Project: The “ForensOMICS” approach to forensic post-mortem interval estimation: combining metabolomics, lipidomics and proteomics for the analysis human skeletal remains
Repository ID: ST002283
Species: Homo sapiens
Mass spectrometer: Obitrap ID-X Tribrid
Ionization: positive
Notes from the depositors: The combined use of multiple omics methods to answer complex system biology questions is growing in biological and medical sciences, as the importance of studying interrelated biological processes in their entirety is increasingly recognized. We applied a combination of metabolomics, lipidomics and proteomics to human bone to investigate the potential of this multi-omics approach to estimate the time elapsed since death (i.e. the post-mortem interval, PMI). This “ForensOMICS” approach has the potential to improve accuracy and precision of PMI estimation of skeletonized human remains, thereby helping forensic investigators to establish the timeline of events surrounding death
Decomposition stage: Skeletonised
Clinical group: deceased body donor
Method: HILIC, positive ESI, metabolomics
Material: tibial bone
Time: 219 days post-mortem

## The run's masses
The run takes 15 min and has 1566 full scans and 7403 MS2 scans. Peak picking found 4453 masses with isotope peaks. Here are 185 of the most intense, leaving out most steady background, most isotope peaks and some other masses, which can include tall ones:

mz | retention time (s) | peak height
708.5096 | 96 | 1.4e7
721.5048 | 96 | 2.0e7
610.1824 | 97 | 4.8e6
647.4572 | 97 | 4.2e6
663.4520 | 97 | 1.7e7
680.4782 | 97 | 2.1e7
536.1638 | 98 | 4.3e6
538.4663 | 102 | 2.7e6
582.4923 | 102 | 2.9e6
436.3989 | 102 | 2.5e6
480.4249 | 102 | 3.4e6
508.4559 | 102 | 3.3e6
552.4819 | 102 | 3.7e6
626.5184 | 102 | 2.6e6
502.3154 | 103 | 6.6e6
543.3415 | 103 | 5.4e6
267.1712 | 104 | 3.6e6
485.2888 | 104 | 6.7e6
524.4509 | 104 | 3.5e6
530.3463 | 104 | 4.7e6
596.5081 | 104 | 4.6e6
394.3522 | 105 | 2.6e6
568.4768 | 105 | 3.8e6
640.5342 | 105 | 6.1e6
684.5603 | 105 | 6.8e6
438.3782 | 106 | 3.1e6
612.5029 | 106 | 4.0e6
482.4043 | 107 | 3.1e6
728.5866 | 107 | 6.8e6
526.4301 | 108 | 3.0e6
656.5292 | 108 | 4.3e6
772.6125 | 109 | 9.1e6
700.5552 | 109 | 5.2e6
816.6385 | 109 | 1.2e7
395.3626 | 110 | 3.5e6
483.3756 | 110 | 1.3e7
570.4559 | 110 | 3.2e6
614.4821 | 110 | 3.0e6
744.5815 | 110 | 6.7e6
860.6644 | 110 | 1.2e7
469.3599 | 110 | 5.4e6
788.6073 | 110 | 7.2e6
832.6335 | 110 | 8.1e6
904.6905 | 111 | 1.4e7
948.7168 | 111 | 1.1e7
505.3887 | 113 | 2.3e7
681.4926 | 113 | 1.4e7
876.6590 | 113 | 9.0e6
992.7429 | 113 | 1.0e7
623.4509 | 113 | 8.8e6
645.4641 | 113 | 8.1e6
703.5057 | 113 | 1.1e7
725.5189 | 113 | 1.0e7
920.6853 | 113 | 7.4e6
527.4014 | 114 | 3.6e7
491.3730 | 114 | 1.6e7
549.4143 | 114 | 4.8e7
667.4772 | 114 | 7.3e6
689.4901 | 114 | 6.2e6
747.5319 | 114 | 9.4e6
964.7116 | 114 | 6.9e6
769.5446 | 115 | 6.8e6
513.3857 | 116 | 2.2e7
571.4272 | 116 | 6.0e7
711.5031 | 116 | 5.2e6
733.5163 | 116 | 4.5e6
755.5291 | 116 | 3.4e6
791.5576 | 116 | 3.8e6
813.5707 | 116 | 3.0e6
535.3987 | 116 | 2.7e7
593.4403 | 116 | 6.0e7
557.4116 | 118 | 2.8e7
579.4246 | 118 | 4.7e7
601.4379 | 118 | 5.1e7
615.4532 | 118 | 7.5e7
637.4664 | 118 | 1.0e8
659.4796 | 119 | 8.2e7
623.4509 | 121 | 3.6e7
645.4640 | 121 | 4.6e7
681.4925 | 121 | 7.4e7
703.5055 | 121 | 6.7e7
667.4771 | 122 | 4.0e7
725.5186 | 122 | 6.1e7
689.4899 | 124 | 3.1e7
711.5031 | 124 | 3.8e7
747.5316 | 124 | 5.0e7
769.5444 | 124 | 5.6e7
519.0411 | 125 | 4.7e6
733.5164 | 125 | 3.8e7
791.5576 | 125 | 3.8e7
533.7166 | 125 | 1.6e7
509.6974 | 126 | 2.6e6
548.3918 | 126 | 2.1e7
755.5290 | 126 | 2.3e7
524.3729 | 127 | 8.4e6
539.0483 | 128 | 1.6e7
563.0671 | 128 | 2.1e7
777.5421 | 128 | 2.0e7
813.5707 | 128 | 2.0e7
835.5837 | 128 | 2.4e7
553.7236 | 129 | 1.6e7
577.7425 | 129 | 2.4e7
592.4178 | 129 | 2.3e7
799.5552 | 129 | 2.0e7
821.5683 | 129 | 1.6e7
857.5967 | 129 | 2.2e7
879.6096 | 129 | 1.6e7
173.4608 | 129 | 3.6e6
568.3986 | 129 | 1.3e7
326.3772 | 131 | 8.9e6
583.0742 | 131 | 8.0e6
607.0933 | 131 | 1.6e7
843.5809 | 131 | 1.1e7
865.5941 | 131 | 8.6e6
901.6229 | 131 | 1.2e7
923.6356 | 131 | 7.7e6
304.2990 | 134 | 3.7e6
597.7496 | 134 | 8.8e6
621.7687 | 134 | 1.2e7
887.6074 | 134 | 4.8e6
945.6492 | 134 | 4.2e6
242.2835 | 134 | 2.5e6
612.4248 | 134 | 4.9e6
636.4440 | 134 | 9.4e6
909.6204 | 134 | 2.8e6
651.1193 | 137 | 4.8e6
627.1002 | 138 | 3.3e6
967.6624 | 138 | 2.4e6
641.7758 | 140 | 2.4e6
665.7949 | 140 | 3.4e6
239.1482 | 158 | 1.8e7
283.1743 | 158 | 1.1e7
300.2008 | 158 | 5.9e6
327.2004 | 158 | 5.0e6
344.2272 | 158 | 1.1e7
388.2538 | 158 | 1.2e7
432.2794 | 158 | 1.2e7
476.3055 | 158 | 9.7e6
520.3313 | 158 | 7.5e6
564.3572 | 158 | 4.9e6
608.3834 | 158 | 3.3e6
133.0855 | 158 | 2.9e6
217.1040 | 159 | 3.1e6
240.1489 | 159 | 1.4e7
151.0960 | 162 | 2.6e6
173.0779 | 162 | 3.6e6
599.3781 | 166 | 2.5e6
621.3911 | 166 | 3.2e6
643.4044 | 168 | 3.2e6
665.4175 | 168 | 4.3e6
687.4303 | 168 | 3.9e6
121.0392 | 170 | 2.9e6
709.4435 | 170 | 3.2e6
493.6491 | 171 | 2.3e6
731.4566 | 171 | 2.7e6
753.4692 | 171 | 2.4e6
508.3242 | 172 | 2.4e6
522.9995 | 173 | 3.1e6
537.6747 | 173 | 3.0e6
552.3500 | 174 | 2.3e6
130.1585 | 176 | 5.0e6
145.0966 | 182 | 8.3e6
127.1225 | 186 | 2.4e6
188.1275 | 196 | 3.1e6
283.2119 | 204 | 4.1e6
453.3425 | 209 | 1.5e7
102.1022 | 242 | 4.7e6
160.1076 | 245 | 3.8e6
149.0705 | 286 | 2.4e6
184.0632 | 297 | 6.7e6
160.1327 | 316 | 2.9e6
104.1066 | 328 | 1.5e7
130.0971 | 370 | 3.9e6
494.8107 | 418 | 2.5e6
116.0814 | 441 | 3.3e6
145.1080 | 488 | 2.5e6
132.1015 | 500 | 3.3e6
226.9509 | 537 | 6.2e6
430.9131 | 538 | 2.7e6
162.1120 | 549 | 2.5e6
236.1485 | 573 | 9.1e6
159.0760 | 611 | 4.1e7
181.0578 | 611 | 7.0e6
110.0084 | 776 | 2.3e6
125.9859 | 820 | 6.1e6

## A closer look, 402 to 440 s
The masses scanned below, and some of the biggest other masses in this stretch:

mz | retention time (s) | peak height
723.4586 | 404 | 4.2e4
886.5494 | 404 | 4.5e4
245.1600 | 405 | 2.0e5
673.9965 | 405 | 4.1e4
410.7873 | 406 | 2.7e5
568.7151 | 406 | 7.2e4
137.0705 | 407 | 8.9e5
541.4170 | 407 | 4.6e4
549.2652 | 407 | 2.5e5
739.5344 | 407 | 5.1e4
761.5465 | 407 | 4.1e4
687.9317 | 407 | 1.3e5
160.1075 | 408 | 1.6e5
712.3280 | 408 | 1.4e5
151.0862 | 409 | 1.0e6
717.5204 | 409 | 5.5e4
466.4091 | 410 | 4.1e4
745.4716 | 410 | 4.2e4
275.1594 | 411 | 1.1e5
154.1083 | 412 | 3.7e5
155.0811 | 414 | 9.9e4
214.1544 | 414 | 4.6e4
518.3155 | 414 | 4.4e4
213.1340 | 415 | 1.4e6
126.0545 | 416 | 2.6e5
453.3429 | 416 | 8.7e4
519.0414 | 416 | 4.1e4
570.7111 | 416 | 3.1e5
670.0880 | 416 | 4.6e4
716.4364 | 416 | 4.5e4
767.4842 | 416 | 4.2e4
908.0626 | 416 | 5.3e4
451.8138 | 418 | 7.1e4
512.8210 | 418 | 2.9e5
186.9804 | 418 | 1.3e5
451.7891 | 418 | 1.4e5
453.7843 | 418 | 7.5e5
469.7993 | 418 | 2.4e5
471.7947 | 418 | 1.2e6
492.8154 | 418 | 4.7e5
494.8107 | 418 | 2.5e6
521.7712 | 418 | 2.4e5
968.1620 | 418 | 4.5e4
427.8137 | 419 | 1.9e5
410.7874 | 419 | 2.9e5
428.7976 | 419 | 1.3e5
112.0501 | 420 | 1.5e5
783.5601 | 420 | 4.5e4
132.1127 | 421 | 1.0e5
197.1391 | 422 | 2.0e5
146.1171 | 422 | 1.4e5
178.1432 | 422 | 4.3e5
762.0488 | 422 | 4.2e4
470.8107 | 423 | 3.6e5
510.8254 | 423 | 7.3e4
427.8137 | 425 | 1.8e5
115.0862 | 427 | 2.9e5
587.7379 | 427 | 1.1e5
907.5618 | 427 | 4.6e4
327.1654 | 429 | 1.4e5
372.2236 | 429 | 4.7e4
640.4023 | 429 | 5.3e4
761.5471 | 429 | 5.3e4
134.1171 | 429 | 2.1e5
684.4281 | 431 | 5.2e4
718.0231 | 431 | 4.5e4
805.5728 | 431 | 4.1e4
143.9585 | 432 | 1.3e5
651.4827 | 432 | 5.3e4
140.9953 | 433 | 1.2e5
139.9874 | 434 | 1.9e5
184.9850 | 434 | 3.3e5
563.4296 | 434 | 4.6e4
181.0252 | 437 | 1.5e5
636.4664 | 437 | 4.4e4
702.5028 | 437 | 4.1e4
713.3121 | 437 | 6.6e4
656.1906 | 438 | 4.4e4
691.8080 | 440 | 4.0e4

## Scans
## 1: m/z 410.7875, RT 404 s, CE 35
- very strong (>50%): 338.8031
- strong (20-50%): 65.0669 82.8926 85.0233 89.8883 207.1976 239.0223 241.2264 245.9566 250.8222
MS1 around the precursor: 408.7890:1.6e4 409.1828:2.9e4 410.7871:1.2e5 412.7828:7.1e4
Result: Likely inorganic or metal-containing ion. A better scan would help confirm this.

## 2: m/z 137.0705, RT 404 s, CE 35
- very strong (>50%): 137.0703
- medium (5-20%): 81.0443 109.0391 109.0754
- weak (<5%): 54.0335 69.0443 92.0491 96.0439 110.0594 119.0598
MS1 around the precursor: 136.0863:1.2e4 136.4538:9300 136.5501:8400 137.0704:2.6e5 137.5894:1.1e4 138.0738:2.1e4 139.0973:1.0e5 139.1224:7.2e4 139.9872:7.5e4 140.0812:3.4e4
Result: Ion formula C7H9N2O+; adduct and structure open.
Peak formulas, by exact mass:
137.0703 = C7H9N2O+ (precursor)
119.0598 = C7H7N2+
110.0594 = C6H8NO+
109.0754 = C6H9N2+
109.0391 = C5H5N2O+
96.0439 = C5H6NO+
92.0491 = C6H6N+
81.0443 = C4H5N2+
69.0443 = C3H5N2+
54.0335 = C3H4N+

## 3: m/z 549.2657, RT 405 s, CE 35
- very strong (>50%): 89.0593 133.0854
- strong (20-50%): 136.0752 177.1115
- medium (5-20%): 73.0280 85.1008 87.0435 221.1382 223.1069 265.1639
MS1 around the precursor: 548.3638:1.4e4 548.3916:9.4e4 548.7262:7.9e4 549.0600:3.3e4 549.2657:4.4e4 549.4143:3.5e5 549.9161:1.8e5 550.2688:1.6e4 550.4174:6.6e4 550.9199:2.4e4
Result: Best ion formula, uncertain: C25H37N6O8+. The spectrum may be mixed.
Peak formulas, by exact mass:
223.1069 = C11H15N2O3+
177.1115 = C8H17O4+
136.0752 = C8H10NO+
133.0854 = C6H13O3+
89.0593 = C4H9O2+
87.0435 = C4H7O2+
85.1008 = C6H13+
73.0280 = C3H5O2+

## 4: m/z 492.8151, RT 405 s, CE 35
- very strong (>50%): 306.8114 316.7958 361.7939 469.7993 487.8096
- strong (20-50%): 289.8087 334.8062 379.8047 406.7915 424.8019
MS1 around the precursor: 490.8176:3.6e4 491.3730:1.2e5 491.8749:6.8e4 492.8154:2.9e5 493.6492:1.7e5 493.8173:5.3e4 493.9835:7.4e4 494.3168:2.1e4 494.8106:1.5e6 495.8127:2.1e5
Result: Likely inorganic or metal-containing ion.

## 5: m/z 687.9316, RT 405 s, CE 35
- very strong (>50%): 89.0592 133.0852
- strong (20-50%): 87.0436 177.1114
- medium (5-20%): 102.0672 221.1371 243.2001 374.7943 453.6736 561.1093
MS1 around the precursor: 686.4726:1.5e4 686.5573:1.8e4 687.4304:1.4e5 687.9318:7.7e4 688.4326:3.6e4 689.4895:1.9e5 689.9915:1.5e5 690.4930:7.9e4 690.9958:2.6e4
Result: Formula: undetermined. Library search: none. The spectrum may be mixed.

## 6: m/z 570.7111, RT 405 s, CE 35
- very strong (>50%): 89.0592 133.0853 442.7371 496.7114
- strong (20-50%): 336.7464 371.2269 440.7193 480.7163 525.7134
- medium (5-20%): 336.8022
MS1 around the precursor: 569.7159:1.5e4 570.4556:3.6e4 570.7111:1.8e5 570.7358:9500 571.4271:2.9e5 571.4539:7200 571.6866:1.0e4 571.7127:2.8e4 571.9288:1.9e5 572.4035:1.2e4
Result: Likely inorganic or metal-containing ion. A better scan would help confirm this.

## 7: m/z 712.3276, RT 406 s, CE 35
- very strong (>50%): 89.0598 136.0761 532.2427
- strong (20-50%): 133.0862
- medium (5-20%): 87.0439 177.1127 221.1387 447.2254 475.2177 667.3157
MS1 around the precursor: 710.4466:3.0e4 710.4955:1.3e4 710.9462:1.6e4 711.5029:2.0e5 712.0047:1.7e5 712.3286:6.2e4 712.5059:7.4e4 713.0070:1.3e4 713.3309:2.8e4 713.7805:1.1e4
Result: Best ion formula, uncertain: C34H46N7O10+. The spectrum may be mixed.
Peak formulas, by exact mass:
447.2254 = C27H31N2O4+
87.0439 = C4H7O2+

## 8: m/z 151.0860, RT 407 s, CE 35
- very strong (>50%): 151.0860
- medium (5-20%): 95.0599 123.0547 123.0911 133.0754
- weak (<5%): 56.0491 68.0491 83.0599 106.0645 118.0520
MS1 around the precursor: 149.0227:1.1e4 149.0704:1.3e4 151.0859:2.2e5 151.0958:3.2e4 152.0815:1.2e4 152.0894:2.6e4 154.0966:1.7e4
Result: Ion C8H11N2O+, likely [M+H]+ of C8H10N2O; structure open.
Peak formulas, by exact mass:
151.0860 = C8H11N2O+ (precursor)
133.0754 = C8H9N2+
123.0911 = C7H11N2+
123.0547 = C6H7N2O+
118.0520 = C7H6N2+•
106.0645 = C7H8N+
95.0599 = C5H7N2+
83.0599 = C4H7N2+
68.0491 = C4H6N+
56.0491 = C3H6N+
Possible structures for C8H10N2O [M+H]+ (probability):
7,8-Dihydro-3-methylpyrrolo[1,2-a]pyrimidin-2(6H)-one, Cc1cn2c(nc1=O)CCC2 13%
other 87%

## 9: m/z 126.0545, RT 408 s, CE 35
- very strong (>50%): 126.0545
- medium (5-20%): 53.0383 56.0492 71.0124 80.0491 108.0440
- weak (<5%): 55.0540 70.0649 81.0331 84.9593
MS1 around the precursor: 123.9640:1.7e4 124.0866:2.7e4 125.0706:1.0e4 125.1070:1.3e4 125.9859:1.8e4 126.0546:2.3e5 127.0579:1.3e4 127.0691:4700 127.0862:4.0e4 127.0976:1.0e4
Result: Ion C6H8NO2+, likely [M+H]+ of C6H7NO2; structure open.
Peak formulas, by exact mass:
126.0545 = C6H8NO2+ (precursor)
108.0440 = C6H6NO+
81.0331 = C5H5O+
80.0491 = C5H6N+
71.0124 = C3H3O2+
70.0649 = C4H8N+
56.0492 = C3H6N+
55.0540 = C4H7+
53.0383 = C4H5+
Possible structures for C6H7NO2 [M+H]+ (probability):
2-methyl-4H-1,4-oxazepin-5-one, CC1=CNC(=O)C=CO1 6%
Cc1occc(=O)c1N (in silico) 4%
Cc1c(N)occc1=O (in silico) 3%
other 87%

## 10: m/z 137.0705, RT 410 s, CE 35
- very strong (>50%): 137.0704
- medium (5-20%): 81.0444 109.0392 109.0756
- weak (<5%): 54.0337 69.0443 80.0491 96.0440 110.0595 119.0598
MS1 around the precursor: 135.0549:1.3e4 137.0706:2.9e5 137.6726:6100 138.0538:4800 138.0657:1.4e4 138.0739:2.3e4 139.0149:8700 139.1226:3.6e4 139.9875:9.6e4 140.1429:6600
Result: Ion formula C7H9N2O+; adduct and structure open.
Peak formulas, by exact mass:
137.0704 = C7H9N2O+ (precursor)
119.0598 = C7H7N2+
110.0595 = C6H8NO+
109.0756 = C6H9N2+
109.0392 = C5H5N2O+
96.0440 = C5H6NO+
81.0444 = C4H5N2+
80.0491 = C5H6N+
69.0443 = C3H5N2+
54.0337 = C3H4N+

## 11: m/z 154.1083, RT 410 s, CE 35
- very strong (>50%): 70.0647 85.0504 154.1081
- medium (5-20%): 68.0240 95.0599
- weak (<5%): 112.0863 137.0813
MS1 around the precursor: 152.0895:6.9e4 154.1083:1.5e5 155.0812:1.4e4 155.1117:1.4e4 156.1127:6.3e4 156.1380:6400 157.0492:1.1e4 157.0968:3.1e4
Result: Ion C6H12N5+, likely [M+H]+ of C6H11N5; structure open.
Peak formulas, by exact mass:
154.1081 = C6H12N5+ (precursor)
137.0813 = C6H9N4+
112.0863 = C5H10N3+
95.0599 = C5H7N2+
70.0647 = C4H8N+
Possible structures for C6H11N5 [M+H]+ (probability):
6-propyl-1,3,5-triazine-2,4-diamine, CCCc1nc(N)nc(N)n1 6%
6-propan-2-yl-1,3,5-triazine-2,4-diamine, CC(C)c1nc(N)nc(N)n1 5%
other 89%

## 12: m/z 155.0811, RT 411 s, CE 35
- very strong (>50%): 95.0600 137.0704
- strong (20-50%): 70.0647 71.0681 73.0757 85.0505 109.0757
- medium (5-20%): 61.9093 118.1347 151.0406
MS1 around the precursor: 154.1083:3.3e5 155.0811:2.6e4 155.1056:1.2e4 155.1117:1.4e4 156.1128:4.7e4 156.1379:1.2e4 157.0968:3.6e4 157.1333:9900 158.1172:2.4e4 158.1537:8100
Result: Ion C7H11N2O2+, likely [M+H]+ of C7H10N2O2; structure open.
Peak formulas, by exact mass:
137.0704 = C7H9N2O+
109.0757 = C6H9N2+
95.0600 = C5H7N2+
73.0757 = C3H9N2+
70.0647 = C4H8N+

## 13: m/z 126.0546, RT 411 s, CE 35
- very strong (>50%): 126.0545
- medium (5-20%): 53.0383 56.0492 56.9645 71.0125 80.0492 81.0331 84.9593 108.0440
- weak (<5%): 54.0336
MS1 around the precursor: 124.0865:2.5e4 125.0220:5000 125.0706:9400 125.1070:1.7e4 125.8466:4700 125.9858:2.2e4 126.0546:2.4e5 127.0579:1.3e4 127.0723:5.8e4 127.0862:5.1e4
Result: Ion C6H8NO2+, likely [M+H]+ of C6H7NO2; structure open.
Peak formulas, by exact mass:
126.0545 = C6H8NO2+ (precursor)
108.0440 = C6H6NO+
81.0331 = C5H5O+
80.0492 = C5H6N+
71.0125 = C3H3O2+
56.0492 = C3H6N+
54.0336 = C3H4N+
53.0383 = C4H5+
Possible structures for C6H7NO2 [M+H]+ (probability):
2-methyl-4H-1,4-oxazepin-5-one, CC1=CNC(=O)C=CO1 6%
Cc1occc(=O)c1N (in silico) 4%
Cc1c(N)occc1=O (in silico) 3%
other 87%

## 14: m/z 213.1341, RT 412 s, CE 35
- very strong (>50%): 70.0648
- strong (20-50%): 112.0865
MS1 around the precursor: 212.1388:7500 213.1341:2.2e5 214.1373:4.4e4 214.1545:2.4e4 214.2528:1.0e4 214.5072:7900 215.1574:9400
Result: Ion formula C9H17N4O2+; adduct and structure open.
Peak formulas, by exact mass:
112.0865 = C5H10N3+
70.0648 = C4H8N+

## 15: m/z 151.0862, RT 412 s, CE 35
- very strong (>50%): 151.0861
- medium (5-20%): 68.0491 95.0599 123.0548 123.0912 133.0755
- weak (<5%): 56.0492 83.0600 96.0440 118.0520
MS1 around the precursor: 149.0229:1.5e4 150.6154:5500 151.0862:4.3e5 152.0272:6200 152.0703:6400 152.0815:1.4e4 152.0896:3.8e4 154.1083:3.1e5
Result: Ion C8H11N2O+, likely [M+H]+ of C8H10N2O; structure open.
Peak formulas, by exact mass:
151.0861 = C8H11N2O+ (precursor)
133.0755 = C8H9N2+
123.0912 = C7H11N2+
123.0548 = C6H7N2O+
118.0520 = C7H6N2+•
96.0440 = C5H6NO+
95.0599 = C5H7N2+
83.0600 = C4H7N2+
68.0491 = C4H6N+
56.0492 = C3H6N+
Possible structures for C8H10N2O [M+H]+ (probability):
7,8-Dihydro-3-methylpyrrolo[1,2-a]pyrimidin-2(6H)-one, Cc1cn2c(nc1=O)CCC2 13%
other 87%

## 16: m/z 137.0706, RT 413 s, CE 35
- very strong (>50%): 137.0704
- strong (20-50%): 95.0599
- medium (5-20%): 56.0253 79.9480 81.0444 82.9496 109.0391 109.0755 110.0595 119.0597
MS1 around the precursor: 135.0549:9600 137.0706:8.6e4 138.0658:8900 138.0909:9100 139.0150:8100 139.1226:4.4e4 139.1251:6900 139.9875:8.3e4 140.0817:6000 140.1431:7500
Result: Ion formula C7H9N2O+; adduct and structure open.
Peak formulas, by exact mass:
137.0704 = C7H9N2O+ (precursor)
119.0597 = C7H7N2+
110.0595 = C6H8NO+
109.0755 = C6H9N2+
109.0391 = C5H5N2O+
95.0599 = C5H7N2+
81.0444 = C4H5N2+

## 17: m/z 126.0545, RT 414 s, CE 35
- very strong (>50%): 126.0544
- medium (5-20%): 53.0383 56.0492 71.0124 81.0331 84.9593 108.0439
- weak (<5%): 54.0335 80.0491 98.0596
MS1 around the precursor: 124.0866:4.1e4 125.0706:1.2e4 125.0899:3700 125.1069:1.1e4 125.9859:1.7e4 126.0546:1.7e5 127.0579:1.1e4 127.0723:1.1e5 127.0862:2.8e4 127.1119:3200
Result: Ion C6H8NO2+, likely [M+H]+ of C6H7NO2; structure open.
Peak formulas, by exact mass:
126.0544 = C6H8NO2+ (precursor)
108.0439 = C6H6NO+
98.0596 = C5H8NO+
81.0331 = C5H5O+
80.0491 = C5H6N+
71.0124 = C3H3O2+
56.0492 = C3H6N+
54.0335 = C3H4N+
53.0383 = C4H5+
Possible structures for C6H7NO2 [M+H]+ (probability):
2-methyl-4H-1,4-oxazepin-5-one, CC1=CNC(=O)C=CO1 6%
Cc1occc(=O)c1N (in silico) 4%
Cc1c(N)occc1=O (in silico) 3%
other 87%

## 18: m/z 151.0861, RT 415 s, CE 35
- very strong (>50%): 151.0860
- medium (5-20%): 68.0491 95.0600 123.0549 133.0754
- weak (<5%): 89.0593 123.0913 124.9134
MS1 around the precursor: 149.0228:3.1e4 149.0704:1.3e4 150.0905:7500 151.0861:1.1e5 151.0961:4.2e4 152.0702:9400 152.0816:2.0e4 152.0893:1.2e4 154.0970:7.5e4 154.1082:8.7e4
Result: Ion C8H11N2O+, likely [M+H]+ of C8H10N2O; structure open.
Peak formulas, by exact mass:
151.0860 = C8H11N2O+ (precursor)
133.0754 = C8H9N2+
123.0913 = C7H11N2+
123.0549 = C6H7N2O+
95.0600 = C5H7N2+
68.0491 = C4H6N+
Possible structures for C8H10N2O [M+H]+ (probability):
7,8-Dihydro-3-methylpyrrolo[1,2-a]pyrimidin-2(6H)-one, Cc1cn2c(nc1=O)CCC2 36%
2-methyl-6,7-dihydro-5H-indazol-4-one, Cn1cc2c(n1)CCCC2=O 8%
other 56%

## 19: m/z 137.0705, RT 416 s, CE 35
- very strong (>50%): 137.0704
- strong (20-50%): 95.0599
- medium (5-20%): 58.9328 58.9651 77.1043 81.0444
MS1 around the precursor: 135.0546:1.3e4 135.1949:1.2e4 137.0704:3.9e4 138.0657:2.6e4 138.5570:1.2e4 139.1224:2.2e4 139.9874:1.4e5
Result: Ion formula C7H9N2O+; adduct and structure open.
Peak formulas, by exact mass:
137.0704 = C7H9N2O+ (precursor)
95.0599 = C5H7N2+
81.0444 = C4H5N2+

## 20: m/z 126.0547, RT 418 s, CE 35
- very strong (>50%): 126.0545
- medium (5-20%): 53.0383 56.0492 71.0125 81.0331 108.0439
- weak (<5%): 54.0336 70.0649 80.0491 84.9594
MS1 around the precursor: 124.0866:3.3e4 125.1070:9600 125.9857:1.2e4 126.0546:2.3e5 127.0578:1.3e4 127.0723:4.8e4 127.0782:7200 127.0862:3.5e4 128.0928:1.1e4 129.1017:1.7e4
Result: Ion C6H8NO2+, likely [M+H]+ of C6H7NO2; structure open.
Peak formulas, by exact mass:
126.0545 = C6H8NO2+ (precursor)
108.0439 = C6H6NO+
81.0331 = C5H5O+
80.0491 = C5H6N+
71.0125 = C3H3O2+
70.0649 = C4H8N+
56.0492 = C3H6N+
54.0336 = C3H4N+
53.0383 = C4H5+
Possible structures for C6H7NO2 [M+H]+ (probability):
2-methyl-4H-1,4-oxazepin-5-one, CC1=CNC(=O)C=CO1 6%
Cc1occc(=O)c1N (in silico) 4%
Cc1c(N)occc1=O (in silico) 3%
other 87%

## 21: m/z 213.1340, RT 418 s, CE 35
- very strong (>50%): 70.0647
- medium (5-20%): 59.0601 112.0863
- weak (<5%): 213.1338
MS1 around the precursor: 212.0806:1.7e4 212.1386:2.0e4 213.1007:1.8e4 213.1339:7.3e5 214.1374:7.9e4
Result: Ion formula C9H17N4O2+; adduct and structure open.
Peak formulas, by exact mass:
213.1338 = C9H17N4O2+ (precursor)
112.0863 = C5H10N3+
70.0647 = C4H8N+
59.0601 = C2H7N2+

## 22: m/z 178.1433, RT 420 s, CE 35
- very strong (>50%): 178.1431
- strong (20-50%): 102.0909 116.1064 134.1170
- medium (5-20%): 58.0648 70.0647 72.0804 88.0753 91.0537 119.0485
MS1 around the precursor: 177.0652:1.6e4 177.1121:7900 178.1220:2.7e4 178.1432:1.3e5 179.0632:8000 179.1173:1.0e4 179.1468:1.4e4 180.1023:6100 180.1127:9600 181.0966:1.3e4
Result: Ion formula C8H20NO3+; adduct and structure open. Likely class: Organonitrogen compounds.
Peak formulas, by exact mass:
178.1431 = C8H20NO3+ (precursor)
134.1170 = C6H16NO2+
116.1064 = C6H14NO+
102.0909 = C5H12NO+
91.0537 = C7H7+
88.0753 = C4H10NO+
72.0804 = C4H10N+
70.0647 = C4H8N+
58.0648 = C3H8N+

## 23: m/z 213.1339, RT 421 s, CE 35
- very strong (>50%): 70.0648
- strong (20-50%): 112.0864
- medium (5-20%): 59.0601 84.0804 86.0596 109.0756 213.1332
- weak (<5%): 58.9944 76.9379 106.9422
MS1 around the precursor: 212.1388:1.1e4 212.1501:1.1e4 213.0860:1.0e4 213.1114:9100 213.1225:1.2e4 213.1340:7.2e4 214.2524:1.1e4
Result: Ion formula C9H17N4O2+; adduct and structure open.
Peak formulas, by exact mass:
213.1332 = C9H17N4O2+ (precursor)
112.0864 = C5H10N3+
109.0756 = C6H9N2+
86.0596 = C4H8NO+
84.0804 = C5H10N+
70.0648 = C4H8N+
59.0601 = C2H7N2+

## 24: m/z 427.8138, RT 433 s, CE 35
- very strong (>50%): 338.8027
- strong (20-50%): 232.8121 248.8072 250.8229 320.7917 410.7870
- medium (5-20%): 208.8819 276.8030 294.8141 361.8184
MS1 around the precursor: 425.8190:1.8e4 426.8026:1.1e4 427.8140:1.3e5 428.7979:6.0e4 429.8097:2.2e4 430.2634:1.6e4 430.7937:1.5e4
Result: Likely inorganic or metal-containing ion.

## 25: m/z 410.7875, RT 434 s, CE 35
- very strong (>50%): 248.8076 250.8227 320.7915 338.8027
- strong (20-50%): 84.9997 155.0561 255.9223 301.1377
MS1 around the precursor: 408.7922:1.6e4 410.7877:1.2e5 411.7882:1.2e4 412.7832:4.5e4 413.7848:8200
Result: Likely inorganic or metal-containing ion. A better scan would help confirm this.

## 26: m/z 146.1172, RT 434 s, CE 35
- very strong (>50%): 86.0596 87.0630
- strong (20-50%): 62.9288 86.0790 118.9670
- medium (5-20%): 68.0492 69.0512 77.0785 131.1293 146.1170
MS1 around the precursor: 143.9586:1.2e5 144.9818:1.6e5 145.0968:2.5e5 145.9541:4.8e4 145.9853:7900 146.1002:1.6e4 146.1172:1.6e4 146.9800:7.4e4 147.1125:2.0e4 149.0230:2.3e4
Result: Best ion formula, uncertain: C7H16NO2+. Some main peaks are unassigned, so the spectrum may be mixed. The spectrum may be mixed.

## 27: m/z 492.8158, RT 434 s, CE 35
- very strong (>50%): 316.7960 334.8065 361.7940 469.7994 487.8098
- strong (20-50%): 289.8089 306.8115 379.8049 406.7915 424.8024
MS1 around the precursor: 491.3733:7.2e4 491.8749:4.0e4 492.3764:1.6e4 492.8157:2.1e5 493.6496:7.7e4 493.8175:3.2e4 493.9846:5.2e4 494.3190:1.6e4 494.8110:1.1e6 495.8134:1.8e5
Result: Likely inorganic or metal-containing ion.

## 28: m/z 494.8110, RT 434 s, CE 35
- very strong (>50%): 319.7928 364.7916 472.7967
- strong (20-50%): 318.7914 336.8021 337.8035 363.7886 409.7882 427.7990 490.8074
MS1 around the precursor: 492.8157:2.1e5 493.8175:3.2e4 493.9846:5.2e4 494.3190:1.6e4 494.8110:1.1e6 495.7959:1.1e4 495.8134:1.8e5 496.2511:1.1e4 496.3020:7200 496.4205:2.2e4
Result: Likely inorganic or metal-containing ion.

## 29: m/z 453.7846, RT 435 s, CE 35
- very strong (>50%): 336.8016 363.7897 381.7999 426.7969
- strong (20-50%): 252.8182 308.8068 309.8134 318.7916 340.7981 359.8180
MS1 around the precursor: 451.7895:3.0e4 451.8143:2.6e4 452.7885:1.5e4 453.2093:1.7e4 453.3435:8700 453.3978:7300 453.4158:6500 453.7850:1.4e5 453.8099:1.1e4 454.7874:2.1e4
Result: Likely inorganic or metal-containing ion.

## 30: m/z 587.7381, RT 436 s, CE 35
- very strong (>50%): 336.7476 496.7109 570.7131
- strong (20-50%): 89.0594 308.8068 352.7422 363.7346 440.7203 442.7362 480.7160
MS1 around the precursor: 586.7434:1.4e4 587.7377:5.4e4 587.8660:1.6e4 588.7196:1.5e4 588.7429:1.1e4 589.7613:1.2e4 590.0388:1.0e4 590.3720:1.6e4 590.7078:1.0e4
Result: Likely inorganic or metal-containing ion.

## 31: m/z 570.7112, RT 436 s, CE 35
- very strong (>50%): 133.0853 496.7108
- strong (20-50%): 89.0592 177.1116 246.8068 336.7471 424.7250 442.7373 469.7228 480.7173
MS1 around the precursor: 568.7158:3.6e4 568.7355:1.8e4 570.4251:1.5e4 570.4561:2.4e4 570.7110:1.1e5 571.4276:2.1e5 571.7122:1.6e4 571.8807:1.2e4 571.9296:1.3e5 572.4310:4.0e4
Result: Likely inorganic or metal-containing ion.

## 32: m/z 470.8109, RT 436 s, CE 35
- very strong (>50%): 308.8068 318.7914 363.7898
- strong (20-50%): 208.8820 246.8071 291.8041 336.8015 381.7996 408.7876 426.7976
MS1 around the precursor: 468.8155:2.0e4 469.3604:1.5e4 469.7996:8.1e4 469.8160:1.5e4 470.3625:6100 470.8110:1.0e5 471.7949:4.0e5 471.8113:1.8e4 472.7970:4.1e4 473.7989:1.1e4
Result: Likely inorganic or metal-containing ion.

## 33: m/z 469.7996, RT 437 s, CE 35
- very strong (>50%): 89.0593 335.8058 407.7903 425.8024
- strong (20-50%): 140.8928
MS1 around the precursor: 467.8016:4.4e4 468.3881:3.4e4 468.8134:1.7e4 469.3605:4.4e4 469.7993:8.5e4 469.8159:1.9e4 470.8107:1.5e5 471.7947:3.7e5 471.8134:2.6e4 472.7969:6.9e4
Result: Likely inorganic or metal-containing ion.

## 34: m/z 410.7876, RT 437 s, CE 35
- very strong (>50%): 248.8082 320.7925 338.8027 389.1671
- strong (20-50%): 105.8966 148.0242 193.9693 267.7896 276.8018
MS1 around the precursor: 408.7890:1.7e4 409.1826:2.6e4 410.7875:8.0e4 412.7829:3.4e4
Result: Likely inorganic or metal-containing ion.

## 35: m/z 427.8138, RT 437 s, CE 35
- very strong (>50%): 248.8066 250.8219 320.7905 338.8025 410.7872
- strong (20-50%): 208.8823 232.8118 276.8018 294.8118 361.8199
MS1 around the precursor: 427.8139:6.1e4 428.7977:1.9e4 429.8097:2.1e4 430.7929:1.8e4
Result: Likely inorganic or metal-containing ion.

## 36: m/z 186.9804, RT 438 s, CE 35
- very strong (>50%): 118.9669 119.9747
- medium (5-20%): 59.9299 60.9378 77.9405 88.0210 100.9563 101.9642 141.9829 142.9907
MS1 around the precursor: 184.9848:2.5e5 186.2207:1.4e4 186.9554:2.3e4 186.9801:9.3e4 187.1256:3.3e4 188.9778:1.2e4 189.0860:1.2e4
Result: Likely inorganic or metal-containing ion.

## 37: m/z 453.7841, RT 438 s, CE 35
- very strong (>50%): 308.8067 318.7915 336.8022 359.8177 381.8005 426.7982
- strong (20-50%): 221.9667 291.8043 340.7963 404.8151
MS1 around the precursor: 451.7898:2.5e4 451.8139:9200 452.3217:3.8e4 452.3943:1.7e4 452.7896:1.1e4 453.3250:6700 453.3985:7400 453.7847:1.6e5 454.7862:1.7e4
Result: Likely inorganic or metal-containing ion.

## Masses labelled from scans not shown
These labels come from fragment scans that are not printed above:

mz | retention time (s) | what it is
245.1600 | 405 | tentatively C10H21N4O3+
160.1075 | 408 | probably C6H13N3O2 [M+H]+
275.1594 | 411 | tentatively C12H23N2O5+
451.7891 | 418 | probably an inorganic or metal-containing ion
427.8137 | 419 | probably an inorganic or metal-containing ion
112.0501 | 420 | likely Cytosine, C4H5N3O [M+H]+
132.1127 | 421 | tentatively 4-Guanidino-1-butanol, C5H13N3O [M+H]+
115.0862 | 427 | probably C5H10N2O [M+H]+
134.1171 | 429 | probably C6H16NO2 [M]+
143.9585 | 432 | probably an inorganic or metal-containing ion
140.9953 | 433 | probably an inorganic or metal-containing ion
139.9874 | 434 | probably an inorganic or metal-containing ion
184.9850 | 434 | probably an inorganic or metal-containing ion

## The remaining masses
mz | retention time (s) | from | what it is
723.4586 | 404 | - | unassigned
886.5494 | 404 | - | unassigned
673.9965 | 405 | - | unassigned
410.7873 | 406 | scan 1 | probably an inorganic or metal-containing ion
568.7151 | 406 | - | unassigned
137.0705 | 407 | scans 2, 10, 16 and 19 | C7H9N2O+
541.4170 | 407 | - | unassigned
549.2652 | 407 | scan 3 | tentatively C25H37N6O8+ (the spectrum may be mixed)
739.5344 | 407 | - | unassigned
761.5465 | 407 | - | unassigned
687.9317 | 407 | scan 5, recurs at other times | unassigned (perhaps background, or a peak's tail)
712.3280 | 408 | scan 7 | tentatively C34H46N7O10+ (the spectrum may be mixed)
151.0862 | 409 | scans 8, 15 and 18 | probably C8H10N2O [M+H]+
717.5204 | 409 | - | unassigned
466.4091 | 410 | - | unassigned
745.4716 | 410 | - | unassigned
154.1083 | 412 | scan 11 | probably C6H11N5 [M+H]+
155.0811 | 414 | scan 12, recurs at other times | probably C7H10N2O2 [M+H]+ (perhaps background, or a peak's tail)
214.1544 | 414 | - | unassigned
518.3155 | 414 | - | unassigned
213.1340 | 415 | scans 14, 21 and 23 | C9H17N4O2+
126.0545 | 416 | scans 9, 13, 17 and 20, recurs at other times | probably C6H7NO2 [M+H]+ (perhaps background, or a peak's tail)
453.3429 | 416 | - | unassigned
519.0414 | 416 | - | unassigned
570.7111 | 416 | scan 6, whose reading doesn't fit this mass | unassigned
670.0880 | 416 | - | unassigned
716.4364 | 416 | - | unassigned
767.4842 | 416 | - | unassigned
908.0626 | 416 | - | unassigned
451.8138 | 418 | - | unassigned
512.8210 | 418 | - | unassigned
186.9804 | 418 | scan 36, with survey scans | probably an isotope peak of 184.9850
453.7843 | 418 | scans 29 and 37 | probably an inorganic or metal-containing ion
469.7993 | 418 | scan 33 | probably an inorganic or metal-containing ion
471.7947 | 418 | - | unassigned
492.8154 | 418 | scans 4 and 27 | probably an inorganic or metal-containing ion
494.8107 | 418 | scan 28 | probably an inorganic or metal-containing ion
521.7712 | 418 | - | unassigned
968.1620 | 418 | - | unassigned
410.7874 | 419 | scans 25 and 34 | probably an inorganic or metal-containing ion
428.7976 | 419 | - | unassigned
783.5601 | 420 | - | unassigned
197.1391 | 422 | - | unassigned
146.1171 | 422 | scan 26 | tentatively C7H16NO2+ (the spectrum may be mixed)
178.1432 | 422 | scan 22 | C8H20NO3+
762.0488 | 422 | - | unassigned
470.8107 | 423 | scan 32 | probably an inorganic or metal-containing ion
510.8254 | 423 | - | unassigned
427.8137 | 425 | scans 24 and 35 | probably an inorganic or metal-containing ion
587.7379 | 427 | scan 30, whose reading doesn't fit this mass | unassigned
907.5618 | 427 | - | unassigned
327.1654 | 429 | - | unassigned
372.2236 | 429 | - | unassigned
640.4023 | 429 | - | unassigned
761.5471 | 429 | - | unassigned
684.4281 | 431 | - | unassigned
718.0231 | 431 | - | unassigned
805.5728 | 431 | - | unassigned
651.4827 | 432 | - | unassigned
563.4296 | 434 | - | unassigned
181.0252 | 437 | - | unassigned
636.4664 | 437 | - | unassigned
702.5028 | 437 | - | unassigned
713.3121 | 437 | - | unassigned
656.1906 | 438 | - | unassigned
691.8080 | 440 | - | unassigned